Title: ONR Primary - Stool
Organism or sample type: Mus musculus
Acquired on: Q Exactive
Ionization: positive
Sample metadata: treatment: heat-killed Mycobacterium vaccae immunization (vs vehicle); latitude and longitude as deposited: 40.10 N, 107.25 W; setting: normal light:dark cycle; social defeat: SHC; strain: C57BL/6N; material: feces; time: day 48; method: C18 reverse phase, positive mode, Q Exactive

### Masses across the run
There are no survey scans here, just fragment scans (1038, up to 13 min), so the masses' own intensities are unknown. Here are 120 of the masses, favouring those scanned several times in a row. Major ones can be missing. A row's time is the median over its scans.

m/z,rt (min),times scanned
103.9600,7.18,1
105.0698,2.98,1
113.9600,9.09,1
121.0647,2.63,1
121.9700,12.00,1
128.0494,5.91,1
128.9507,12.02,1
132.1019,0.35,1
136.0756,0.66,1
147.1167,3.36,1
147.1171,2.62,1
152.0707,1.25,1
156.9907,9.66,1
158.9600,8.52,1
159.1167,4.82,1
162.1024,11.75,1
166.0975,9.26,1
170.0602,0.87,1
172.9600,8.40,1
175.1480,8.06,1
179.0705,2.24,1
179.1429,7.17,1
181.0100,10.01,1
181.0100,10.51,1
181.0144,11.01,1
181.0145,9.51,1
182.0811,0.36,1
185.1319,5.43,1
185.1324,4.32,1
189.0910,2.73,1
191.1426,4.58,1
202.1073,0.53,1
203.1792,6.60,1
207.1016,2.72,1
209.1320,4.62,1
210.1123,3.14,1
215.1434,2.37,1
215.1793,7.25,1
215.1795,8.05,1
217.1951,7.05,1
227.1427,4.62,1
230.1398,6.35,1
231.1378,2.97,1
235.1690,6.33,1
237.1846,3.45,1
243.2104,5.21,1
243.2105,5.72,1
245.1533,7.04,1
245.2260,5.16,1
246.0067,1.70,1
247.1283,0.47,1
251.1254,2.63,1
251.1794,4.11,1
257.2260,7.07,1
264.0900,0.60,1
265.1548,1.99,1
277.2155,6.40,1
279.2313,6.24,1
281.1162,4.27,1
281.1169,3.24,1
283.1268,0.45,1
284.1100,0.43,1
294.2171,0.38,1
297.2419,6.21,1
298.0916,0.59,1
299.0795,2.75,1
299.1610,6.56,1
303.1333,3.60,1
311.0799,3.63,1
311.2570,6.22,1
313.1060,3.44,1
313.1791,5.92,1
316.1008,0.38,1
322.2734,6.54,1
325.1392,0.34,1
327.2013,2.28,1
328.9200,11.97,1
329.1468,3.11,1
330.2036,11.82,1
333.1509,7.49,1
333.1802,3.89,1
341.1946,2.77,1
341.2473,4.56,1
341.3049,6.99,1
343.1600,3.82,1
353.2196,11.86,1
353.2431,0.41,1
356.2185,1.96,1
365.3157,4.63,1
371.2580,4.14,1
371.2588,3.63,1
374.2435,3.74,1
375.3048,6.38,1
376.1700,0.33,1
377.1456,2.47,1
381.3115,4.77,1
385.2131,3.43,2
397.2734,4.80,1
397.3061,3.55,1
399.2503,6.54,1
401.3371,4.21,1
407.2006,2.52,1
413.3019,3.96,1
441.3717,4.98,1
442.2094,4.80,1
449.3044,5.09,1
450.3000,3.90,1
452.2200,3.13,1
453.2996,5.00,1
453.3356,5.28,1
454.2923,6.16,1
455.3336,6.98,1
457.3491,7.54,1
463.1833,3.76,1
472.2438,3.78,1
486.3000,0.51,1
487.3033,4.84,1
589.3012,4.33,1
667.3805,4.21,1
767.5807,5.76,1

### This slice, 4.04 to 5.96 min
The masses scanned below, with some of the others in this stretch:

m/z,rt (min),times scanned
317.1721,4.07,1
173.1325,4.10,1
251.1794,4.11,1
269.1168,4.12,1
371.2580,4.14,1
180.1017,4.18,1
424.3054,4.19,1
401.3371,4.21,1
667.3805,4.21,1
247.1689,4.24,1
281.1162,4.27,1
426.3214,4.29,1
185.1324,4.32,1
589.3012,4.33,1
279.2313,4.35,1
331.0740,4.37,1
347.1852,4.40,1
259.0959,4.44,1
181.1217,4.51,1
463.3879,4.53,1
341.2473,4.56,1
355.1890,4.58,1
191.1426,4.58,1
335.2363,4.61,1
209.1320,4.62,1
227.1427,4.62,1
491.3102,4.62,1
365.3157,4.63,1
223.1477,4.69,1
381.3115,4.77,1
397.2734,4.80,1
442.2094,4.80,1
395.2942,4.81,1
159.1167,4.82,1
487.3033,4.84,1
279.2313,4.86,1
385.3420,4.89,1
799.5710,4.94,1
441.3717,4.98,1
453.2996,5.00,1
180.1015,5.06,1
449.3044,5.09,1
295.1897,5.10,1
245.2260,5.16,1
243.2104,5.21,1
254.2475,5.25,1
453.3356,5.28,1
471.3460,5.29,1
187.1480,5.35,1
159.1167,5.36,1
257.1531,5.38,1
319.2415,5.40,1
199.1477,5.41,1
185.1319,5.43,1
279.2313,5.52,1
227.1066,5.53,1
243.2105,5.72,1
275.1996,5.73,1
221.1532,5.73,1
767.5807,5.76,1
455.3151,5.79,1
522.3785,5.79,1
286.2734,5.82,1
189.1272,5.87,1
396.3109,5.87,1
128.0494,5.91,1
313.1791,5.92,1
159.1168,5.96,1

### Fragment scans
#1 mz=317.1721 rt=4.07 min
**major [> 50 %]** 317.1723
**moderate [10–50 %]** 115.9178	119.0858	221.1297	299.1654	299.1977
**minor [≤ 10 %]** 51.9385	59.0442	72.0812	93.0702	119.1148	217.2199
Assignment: Tentative composition C17H26NaO4+. This ion alone may not settle the call.

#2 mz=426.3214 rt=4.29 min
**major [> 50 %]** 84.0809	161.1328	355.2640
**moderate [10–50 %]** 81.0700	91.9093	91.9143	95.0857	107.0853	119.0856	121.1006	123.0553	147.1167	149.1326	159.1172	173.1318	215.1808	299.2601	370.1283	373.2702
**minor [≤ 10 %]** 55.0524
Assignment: Composition C24H44NO5+; not identified further. (p = 1.00). Likely class: Steroids and steroid derivatives.
Fragment ions: m/z 81.0700 C6H9+ | m/z 95.0857 C7H11+ | m/z 107.0853 C8H11+ | m/z 119.0856 C9H11+ | m/z 121.1006 C9H13+ | m/z 147.1167 C11H15+ | m/z 149.1326 C11H17+ | m/z 159.1172 C12H15+ | m/z 161.1328 C12H17+ | m/z 173.1318 C13H17+ | m/z 299.2601 C21H33N+• | m/z 355.2640 C24H35O2+

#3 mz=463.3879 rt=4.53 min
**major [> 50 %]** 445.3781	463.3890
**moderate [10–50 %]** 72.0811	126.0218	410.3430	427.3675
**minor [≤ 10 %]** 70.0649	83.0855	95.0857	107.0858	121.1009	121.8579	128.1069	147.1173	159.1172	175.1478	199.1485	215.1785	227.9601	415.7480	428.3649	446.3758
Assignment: Ion C28H51N2O3+, likely [M+H]+ of C28H50N2O3; structure open. (p = 0.93). Likely class: Steroids and steroid derivatives.
Fragment ions: m/z 70.0649 C4H8N+ | m/z 72.0811 C4H10N+ | m/z 83.0855 C6H11+ | m/z 95.0857 C7H11+ | m/z 107.0858 C8H11+ | m/z 121.1009 C9H13+ | m/z 128.1069 C7H14NO+ | m/z 147.1173 C11H15+ | m/z 159.1172 C12H15+ | m/z 175.1478 C13H19+ | m/z 199.1485 C15H19+ | m/z 215.1785 C16H23+ | m/z 410.3430 C28H44NO+ | m/z 427.3675 C28H47N2O+ | m/z 445.3781 C28H49N2O2+ | m/z 463.3890 C28H51N2O3+ precursor

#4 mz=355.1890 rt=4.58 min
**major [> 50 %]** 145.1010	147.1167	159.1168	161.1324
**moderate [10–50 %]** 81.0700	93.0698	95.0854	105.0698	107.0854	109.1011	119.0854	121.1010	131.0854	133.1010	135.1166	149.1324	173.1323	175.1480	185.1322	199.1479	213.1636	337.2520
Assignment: Ion C20H28NaO4+, likely [M+Na]+ of C20H28O4; structure open. (p = 0.78).
Fragment ions: m/z 81.0700 C6H9+ | m/z 93.0698 C7H9+ | m/z 95.0854 C7H11+ | m/z 105.0698 C8H9+ | m/z 107.0854 C8H11+ | m/z 109.1011 C8H13+ | m/z 119.0854 C9H11+ | m/z 121.1010 C9H13+ | m/z 131.0854 C10H11+ | m/z 133.1010 C10H13+ | m/z 135.1166 C10H15+ | m/z 145.1010 C11H13+ | m/z 147.1167 C11H15+ | m/z 149.1324 C11H17+ | m/z 159.1168 C12H15+ | m/z 161.1324 C12H17+ | m/z 173.1323 C13H17+ | m/z 175.1480 C13H19+ | m/z 185.1322 C14H17+ | m/z 199.1479 C15H19+ | m/z 213.1636 C16H21+

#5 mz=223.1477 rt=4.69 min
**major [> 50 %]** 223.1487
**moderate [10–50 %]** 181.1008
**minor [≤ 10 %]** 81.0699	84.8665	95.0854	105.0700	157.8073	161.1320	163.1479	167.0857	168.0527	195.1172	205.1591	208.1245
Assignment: Tentative composition C17H19+. (p = 0.79).
Fragment ions: m/z 81.0699 C6H9+ | m/z 95.0854 C7H11+ | m/z 105.0700 C8H9+ | m/z 167.0857 C13H11+ | m/z 181.1008 C14H13+ | m/z 195.1172 C15H15+ | m/z 208.1245 C16H16+• | m/z 223.1487 C17H19+ precursor

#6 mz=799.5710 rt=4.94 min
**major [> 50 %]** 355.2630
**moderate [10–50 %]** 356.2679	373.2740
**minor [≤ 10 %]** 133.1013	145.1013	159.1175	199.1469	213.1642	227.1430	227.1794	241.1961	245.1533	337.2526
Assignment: Composition C48H79O9+; not identified further. This ion alone may not settle the call. (p = 0.93).
Fragment ions: m/z 213.1642 C16H21+ | m/z 337.2526 C24H33O+ | m/z 355.2630 C24H35O2+ | m/z 373.2740 C24H37O3+

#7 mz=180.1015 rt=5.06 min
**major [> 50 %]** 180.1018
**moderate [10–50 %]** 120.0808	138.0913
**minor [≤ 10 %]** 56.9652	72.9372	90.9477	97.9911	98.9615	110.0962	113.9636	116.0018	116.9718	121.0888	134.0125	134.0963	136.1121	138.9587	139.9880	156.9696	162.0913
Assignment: Composition C10H14NO2+; not identified further. (p = 0.99).
Fragment ions: m/z 110.0962 C7H12N+ | m/z 120.0808 C8H10N+ | m/z 121.0888 C8H11N+• | m/z 134.0963 C9H12N+ | m/z 136.1121 C9H14N+ | m/z 138.0913 C8H12NO+ | m/z 162.0913 C10H12NO+ | m/z 180.1018 C10H14NO2+ precursor

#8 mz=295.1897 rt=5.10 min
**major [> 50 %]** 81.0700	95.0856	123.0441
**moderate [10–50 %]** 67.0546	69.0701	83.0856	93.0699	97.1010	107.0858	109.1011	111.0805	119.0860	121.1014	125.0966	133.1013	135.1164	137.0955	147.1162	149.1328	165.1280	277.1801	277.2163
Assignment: Ion C17H27O4+, likely [M+H]+ of C17H26O4; structure open. (p = 0.91).
Possible structures for C17H26O4 [M+H]+ (probability): 12% O=C(O)CCCCCCCCCCc1cc(O)cc(O)c1 (in silico) | 4% 11-(3,4-dihydroxyphenyl)undecanoic acid, O=C(O)CCCCCCCCCCc1ccc(O)c(O)c1 | 3% 1-(3,5-dihydroxyphenyl)nonan-2-yl acetate, CCCCCCCC(Cc1cc(O)cc(O)c1)OC(C)=O | 81% none of these
Fragment ions: m/z 67.0546 C5H7+ | m/z 69.0701 C5H9+ | m/z 81.0700 C6H9+ | m/z 83.0856 C6H11+ | m/z 93.0699 C7H9+ | m/z 95.0856 C7H11+ | m/z 97.1010 C7H13+ | m/z 107.0858 C8H11+ | m/z 109.1011 C8H13+ | m/z 111.0805 C7H11O+ | m/z 119.0860 C9H11+ | m/z 121.1014 C9H13+ | m/z 123.0441 C7H7O2+ | m/z 125.0966 C8H13O+ | m/z 133.1013 C10H13+ | m/z 135.1164 C10H15+ | m/z 137.0955 C9H13O+ | m/z 147.1162 C11H15+ | m/z 149.1328 C11H17+ | m/z 165.1280 C11H17O+ | m/z 277.1801 C17H25O3+

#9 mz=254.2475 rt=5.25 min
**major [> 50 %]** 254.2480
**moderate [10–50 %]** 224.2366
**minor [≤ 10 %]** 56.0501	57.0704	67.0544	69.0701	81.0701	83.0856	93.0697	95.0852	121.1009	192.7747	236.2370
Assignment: Composition C16H32NO+; not identified further. (p = 1.00).
Fragment ions: m/z 56.0501 C3H6N+ | m/z 57.0704 C4H9+ | m/z 67.0544 C5H7+ | m/z 69.0701 C5H9+ | m/z 81.0701 C6H9+ | m/z 83.0856 C6H11+ | m/z 93.0697 C7H9+ | m/z 95.0852 C7H11+ | m/z 121.1009 C9H13+ | m/z 224.2366 C15H30N+ | m/z 236.2370 C16H30N+ | m/z 254.2480 C16H32NO+ precursor

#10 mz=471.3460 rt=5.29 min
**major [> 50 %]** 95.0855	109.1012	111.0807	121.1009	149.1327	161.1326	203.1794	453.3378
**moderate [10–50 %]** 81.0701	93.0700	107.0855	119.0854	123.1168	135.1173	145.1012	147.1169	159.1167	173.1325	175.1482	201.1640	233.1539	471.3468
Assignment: Composition C30H47O4+; not identified further. (p = 1.00).
Fragment ions: m/z 81.0701 C6H9+ | m/z 93.0700 C7H9+ | m/z 95.0855 C7H11+ | m/z 107.0855 C8H11+ | m/z 109.1012 C8H13+ | m/z 111.0807 C7H11O+ | m/z 119.0854 C9H11+ | m/z 121.1009 C9H13+ | m/z 123.1168 C9H15+ | m/z 135.1173 C10H15+ | m/z 145.1012 C11H13+ | m/z 147.1169 C11H15+ | m/z 149.1327 C11H17+ | m/z 159.1167 C12H15+ | m/z 161.1326 C12H17+ | m/z 173.1325 C13H17+ | m/z 175.1482 C13H19+ | m/z 201.1640 C15H21+ | m/z 203.1794 C15H23+ | m/z 233.1539 C15H21O2+ | m/z 453.3378 C30H45O3+ | m/z 471.3468 C30H47O4+ precursor

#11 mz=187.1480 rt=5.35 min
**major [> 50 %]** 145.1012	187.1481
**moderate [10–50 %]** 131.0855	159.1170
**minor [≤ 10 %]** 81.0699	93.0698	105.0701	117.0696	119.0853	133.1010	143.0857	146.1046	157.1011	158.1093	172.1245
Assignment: Composition C14H19+; not identified further. (p = 1.00).
Fragment ions: m/z 81.0699 C6H9+ | m/z 93.0698 C7H9+ | m/z 105.0701 C8H9+ | m/z 117.0696 C9H9+ | m/z 119.0853 C9H11+ | m/z 131.0855 C10H11+ | m/z 133.1010 C10H13+ | m/z 145.1012 C11H13+ | m/z 157.1011 C12H13+ | m/z 159.1170 C12H15+ | m/z 172.1245 C13H16+• | m/z 187.1481 C14H19+ precursor

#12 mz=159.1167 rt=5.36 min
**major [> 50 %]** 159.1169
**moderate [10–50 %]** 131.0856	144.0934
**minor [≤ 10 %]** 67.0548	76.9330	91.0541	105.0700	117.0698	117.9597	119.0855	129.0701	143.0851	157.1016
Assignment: Composition C12H15+; not identified further. (p = 1.00).
Fragment ions: m/z 67.0548 C5H7+ | m/z 91.0541 C7H7+ | m/z 105.0700 C8H9+ | m/z 117.0698 C9H9+ | m/z 119.0855 C9H11+ | m/z 129.0701 C10H9+ | m/z 131.0856 C10H11+ | m/z 144.0934 C11H12+• | m/z 159.1169 C12H15+ precursor

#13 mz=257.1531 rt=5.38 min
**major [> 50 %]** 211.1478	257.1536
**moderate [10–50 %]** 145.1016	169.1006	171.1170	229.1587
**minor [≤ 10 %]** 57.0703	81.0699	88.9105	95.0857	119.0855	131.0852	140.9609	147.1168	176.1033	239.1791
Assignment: Composition C17H21O2+; not identified further. (p = 0.99).
Fragment ions: m/z 57.0703 C4H9+ | m/z 81.0699 C6H9+ | m/z 95.0857 C7H11+ | m/z 119.0855 C9H11+ | m/z 131.0852 C10H11+ | m/z 145.1016 C11H13+ | m/z 147.1168 C11H15+ | m/z 169.1006 C13H13+ | m/z 171.1170 C13H15+ | m/z 211.1478 C16H19+ | m/z 229.1587 C16H21O+ | m/z 257.1536 C17H21O2+ precursor

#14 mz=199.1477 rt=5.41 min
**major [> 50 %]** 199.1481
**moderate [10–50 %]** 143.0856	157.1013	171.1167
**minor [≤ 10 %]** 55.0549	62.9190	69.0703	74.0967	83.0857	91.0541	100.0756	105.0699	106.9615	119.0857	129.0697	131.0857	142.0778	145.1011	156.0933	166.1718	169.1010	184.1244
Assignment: Composition C15H19+; not identified further. Possibly formed in the source. (p = 1.00).
Fragment ions: m/z 69.0703 C5H9+ | m/z 105.0699 C8H9+ | m/z 119.0857 C9H11+ | m/z 129.0697 C10H9+ | m/z 131.0857 C10H11+ | m/z 142.0778 C11H10+• | m/z 143.0856 C11H11+ | m/z 145.1011 C11H13+ | m/z 157.1013 C12H13+ | m/z 169.1010 C13H13+ | m/z 171.1167 C13H15+ | m/z 199.1481 C15H19+ precursor

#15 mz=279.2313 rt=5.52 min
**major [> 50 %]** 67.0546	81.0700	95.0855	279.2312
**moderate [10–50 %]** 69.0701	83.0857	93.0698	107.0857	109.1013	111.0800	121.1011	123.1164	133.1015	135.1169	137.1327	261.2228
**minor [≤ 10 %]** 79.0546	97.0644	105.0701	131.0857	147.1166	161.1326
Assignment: Composition C18H31O2+; not identified further. (p = 1.00). Likely class: Fatty Acyls.
Fragment ions: m/z 67.0546 C5H7+ | m/z 69.0701 C5H9+ | m/z 79.0546 C6H7+ | m/z 81.0700 C6H9+ | m/z 83.0857 C6H11+ | m/z 93.0698 C7H9+ | m/z 95.0855 C7H11+ | m/z 97.0644 C6H9O+ | m/z 105.0701 C8H9+ | m/z 107.0857 C8H11+ | m/z 109.1013 C8H13+ | m/z 111.0800 C7H11O+ | m/z 121.1011 C9H13+ | m/z 123.1164 C9H15+ | m/z 131.0857 C10H11+ | m/z 133.1015 C10H13+ | m/z 135.1169 C10H15+ | m/z 137.1327 C10H17+ | m/z 147.1166 C11H15+ | m/z 161.1326 C12H17+ | m/z 279.2312 C18H31O2+ precursor

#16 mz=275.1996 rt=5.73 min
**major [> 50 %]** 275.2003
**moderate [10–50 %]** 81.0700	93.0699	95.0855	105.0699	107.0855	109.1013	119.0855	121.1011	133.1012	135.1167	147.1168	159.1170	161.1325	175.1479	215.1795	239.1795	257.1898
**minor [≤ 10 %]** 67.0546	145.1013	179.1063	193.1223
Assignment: Composition C18H27O2+; not identified further. (p = 1.00). Likely class: Fatty Acyls.
Fragment ions: m/z 67.0546 C5H7+ | m/z 81.0700 C6H9+ | m/z 93.0699 C7H9+ | m/z 95.0855 C7H11+ | m/z 105.0699 C8H9+ | m/z 107.0855 C8H11+ | m/z 109.1013 C8H13+ | m/z 119.0855 C9H11+ | m/z 121.1011 C9H13+ | m/z 133.1012 C10H13+ | m/z 135.1167 C10H15+ | m/z 145.1013 C11H13+ | m/z 147.1168 C11H15+ | m/z 159.1170 C12H15+ | m/z 161.1325 C12H17+ | m/z 175.1479 C13H19+ | m/z 179.1063 C11H15O2+ | m/z 193.1223 C12H17O2+ | m/z 215.1795 C16H23+ | m/z 239.1795 C18H23+ | m/z 257.1898 C18H25O+ | m/z 275.2003 C18H27O2+ precursor

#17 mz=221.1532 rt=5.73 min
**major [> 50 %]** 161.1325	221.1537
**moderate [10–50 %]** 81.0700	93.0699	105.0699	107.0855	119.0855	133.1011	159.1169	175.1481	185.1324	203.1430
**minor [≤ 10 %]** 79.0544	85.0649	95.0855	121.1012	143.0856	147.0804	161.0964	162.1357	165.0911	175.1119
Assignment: Ion C14H21O2+, likely [M+H]+ of C14H20O2; structure open. (p = 0.86).
Fragment ions: m/z 79.0544 C6H7+ | m/z 81.0700 C6H9+ | m/z 85.0649 C5H9O+ | m/z 93.0699 C7H9+ | m/z 95.0855 C7H11+ | m/z 105.0699 C8H9+ | m/z 107.0855 C8H11+ | m/z 119.0855 C9H11+ | m/z 121.1012 C9H13+ | m/z 133.1011 C10H13+ | m/z 143.0856 C11H11+ | m/z 147.0804 C10H11O+ | m/z 159.1169 C12H15+ | m/z 161.0964 C11H13O+ | m/z 161.1325 C12H17+ | m/z 165.0911 C10H13O2+ | m/z 175.1119 C12H15O+ | m/z 175.1481 C13H19+ | m/z 185.1324 C14H17+ | m/z 203.1430 C14H19O+ | m/z 221.1537 C14H21O2+ precursor

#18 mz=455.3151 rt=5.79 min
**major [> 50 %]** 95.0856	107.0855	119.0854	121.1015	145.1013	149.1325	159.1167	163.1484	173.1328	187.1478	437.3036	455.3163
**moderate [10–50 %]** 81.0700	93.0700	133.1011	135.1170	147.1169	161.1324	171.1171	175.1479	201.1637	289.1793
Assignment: Composition C29H43O4+; not identified further. (p = 0.99).
Fragment ions: m/z 81.0700 C6H9+ | m/z 93.0700 C7H9+ | m/z 95.0856 C7H11+ | m/z 107.0855 C8H11+ | m/z 119.0854 C9H11+ | m/z 121.1015 C9H13+ | m/z 133.1011 C10H13+ | m/z 135.1170 C10H15+ | m/z 145.1013 C11H13+ | m/z 147.1169 C11H15+ | m/z 149.1325 C11H17+ | m/z 159.1167 C12H15+ | m/z 161.1324 C12H17+ | m/z 163.1484 C12H19+ | m/z 171.1171 C13H15+ | m/z 173.1328 C13H17+ | m/z 175.1479 C13H19+ | m/z 187.1478 C14H19+ | m/z 201.1637 C15H21+ | m/z 289.1793 C18H25O3+ | m/z 437.3036 C29H41O3+ | m/z 455.3163 C29H43O4+ precursor

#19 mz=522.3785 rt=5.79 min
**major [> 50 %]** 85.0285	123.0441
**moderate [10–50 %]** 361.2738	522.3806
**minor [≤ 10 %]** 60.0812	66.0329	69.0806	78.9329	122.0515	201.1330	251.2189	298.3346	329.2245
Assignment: Composition C30H52NO6+; not identified further. (p = 0.99).
Fragment ions: m/z 60.0812 C3H10N+ | m/z 66.0329 C4H4N+ | m/z 85.0285 C4H5O2+ | m/z 123.0441 C7H7O2+ | m/z 361.2738 C23H37O3+ | m/z 522.3806 C30H52NO6+ precursor

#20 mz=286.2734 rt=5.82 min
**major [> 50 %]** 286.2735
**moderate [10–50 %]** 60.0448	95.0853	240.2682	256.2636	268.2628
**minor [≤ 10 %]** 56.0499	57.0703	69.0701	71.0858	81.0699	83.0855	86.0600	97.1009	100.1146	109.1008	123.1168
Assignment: Composition C17H36NO2+; not identified further. (p = 1.00). Likely class: Organooxygen compounds.
Fragment ions: m/z 56.0499 C3H6N+ | m/z 57.0703 C4H9+ | m/z 60.0448 C2H6NO+ | m/z 69.0701 C5H9+ | m/z 71.0858 C5H11+ | m/z 81.0699 C6H9+ | m/z 83.0855 C6H11+ | m/z 86.0600 C4H8NO+ | m/z 95.0853 C7H11+ | m/z 109.1008 C8H13+ | m/z 123.1168 C9H15+ | m/z 240.2682 C16H34N+ | m/z 256.2636 C16H34NO+ | m/z 268.2628 C17H34NO+ | m/z 286.2735 C17H36NO2+ precursor

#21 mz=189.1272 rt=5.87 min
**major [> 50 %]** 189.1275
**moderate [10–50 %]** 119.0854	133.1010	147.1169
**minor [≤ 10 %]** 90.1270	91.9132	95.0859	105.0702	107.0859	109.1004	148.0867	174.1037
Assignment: Composition C13H17O+; not identified further. (p = 1.00).
Fragment ions: m/z 95.0859 C7H11+ | m/z 105.0702 C8H9+ | m/z 107.0859 C8H11+ | m/z 109.1004 C8H13+ | m/z 119.0854 C9H11+ | m/z 133.1010 C10H13+ | m/z 147.1169 C11H15+ | m/z 174.1037 C12H14O+• | m/z 189.1275 C13H17O+ precursor

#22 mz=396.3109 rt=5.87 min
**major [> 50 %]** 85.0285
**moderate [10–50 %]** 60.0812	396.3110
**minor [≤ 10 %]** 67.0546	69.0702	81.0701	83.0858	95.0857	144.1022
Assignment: Composition C23H42NO4+; not identified further. (p = 1.00). Likely class: Fatty Acyls.
Fragment ions: m/z 60.0812 C3H10N+ | m/z 69.0702 C5H9+ | m/z 85.0285 C4H5O2+ | m/z 95.0857 C7H11+ | m/z 396.3110 C23H42NO4+ precursor

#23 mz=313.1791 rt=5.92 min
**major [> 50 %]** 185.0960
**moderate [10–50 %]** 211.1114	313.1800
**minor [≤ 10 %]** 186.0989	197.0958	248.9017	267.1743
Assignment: Composition C20H25O3+; not identified further. (p = 1.00).
Fragment ions: m/z 185.0960 C13H13O+ | m/z 197.0958 C14H13O+ | m/z 211.1114 C15H15O+ | m/z 267.1743 C19H23O+ | m/z 313.1800 C20H25O3+ precursor

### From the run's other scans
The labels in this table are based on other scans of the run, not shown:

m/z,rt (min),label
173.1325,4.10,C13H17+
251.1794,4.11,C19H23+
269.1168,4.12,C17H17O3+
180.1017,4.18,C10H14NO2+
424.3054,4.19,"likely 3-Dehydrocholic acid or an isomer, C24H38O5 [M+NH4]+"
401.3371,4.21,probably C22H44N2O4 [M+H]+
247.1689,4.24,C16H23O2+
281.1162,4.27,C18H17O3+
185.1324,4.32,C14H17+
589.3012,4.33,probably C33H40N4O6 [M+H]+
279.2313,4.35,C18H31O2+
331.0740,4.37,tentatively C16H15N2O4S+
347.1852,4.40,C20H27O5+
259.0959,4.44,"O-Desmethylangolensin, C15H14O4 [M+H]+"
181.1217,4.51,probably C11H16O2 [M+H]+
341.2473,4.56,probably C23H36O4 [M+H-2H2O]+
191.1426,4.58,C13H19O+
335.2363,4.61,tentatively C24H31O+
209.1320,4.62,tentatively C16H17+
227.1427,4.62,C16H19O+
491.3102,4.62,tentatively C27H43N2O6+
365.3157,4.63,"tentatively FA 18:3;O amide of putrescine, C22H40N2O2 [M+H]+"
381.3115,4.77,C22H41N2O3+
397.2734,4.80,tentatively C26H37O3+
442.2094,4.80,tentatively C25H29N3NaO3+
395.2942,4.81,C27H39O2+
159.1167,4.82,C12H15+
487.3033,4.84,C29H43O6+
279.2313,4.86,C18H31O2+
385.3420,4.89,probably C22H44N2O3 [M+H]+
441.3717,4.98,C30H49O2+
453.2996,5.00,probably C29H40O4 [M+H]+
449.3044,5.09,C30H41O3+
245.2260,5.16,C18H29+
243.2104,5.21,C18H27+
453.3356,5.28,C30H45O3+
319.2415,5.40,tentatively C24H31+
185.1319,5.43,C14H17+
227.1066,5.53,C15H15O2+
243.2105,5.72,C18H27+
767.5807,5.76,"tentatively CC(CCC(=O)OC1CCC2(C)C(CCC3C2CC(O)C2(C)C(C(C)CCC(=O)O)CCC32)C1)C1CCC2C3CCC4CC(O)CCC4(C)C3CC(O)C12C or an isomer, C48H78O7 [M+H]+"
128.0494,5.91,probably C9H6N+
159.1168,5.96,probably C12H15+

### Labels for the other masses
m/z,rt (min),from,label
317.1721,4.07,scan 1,tentatively C17H26NaO4+
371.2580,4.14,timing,probably [M+H-2H2O]+ of the molecule that gives 424.3054 (likely 3-Dehydrocholic acid or an isomer)
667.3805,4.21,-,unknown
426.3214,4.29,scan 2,C24H44NO5+
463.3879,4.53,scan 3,probably C28H50N2O3 [M+H]+
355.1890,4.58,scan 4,probably C20H28O4 [M+Na]+
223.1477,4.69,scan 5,tentatively C17H19+
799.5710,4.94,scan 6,probably C48H79O9+
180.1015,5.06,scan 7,C10H14NO2+
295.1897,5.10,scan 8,probably C17H26O4 [M+H]+
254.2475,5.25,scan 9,C16H32NO+
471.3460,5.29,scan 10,C30H47O4+
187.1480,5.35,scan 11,C14H19+
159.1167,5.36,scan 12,C12H15+
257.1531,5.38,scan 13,C17H21O2+
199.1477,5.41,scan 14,C15H19+
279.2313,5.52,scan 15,C18H31O2+
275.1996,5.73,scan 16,C18H27O2+
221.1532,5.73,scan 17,probably C14H20O2 [M+H]+
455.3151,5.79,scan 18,C29H43O4+
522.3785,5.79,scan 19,C30H52NO6+
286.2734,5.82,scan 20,C17H36NO2+
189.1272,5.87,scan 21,C13H17O+
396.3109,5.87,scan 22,C23H42NO4+
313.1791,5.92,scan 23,C20H25O3+

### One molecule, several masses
- At 4.19 min, 2 masses probably come from one molecule, likely 3-Dehydrocholic acid or an isomer (C24H38O5): 424.3054 [M+NH4]+ and 371.2580 [M+H-2H2O]+.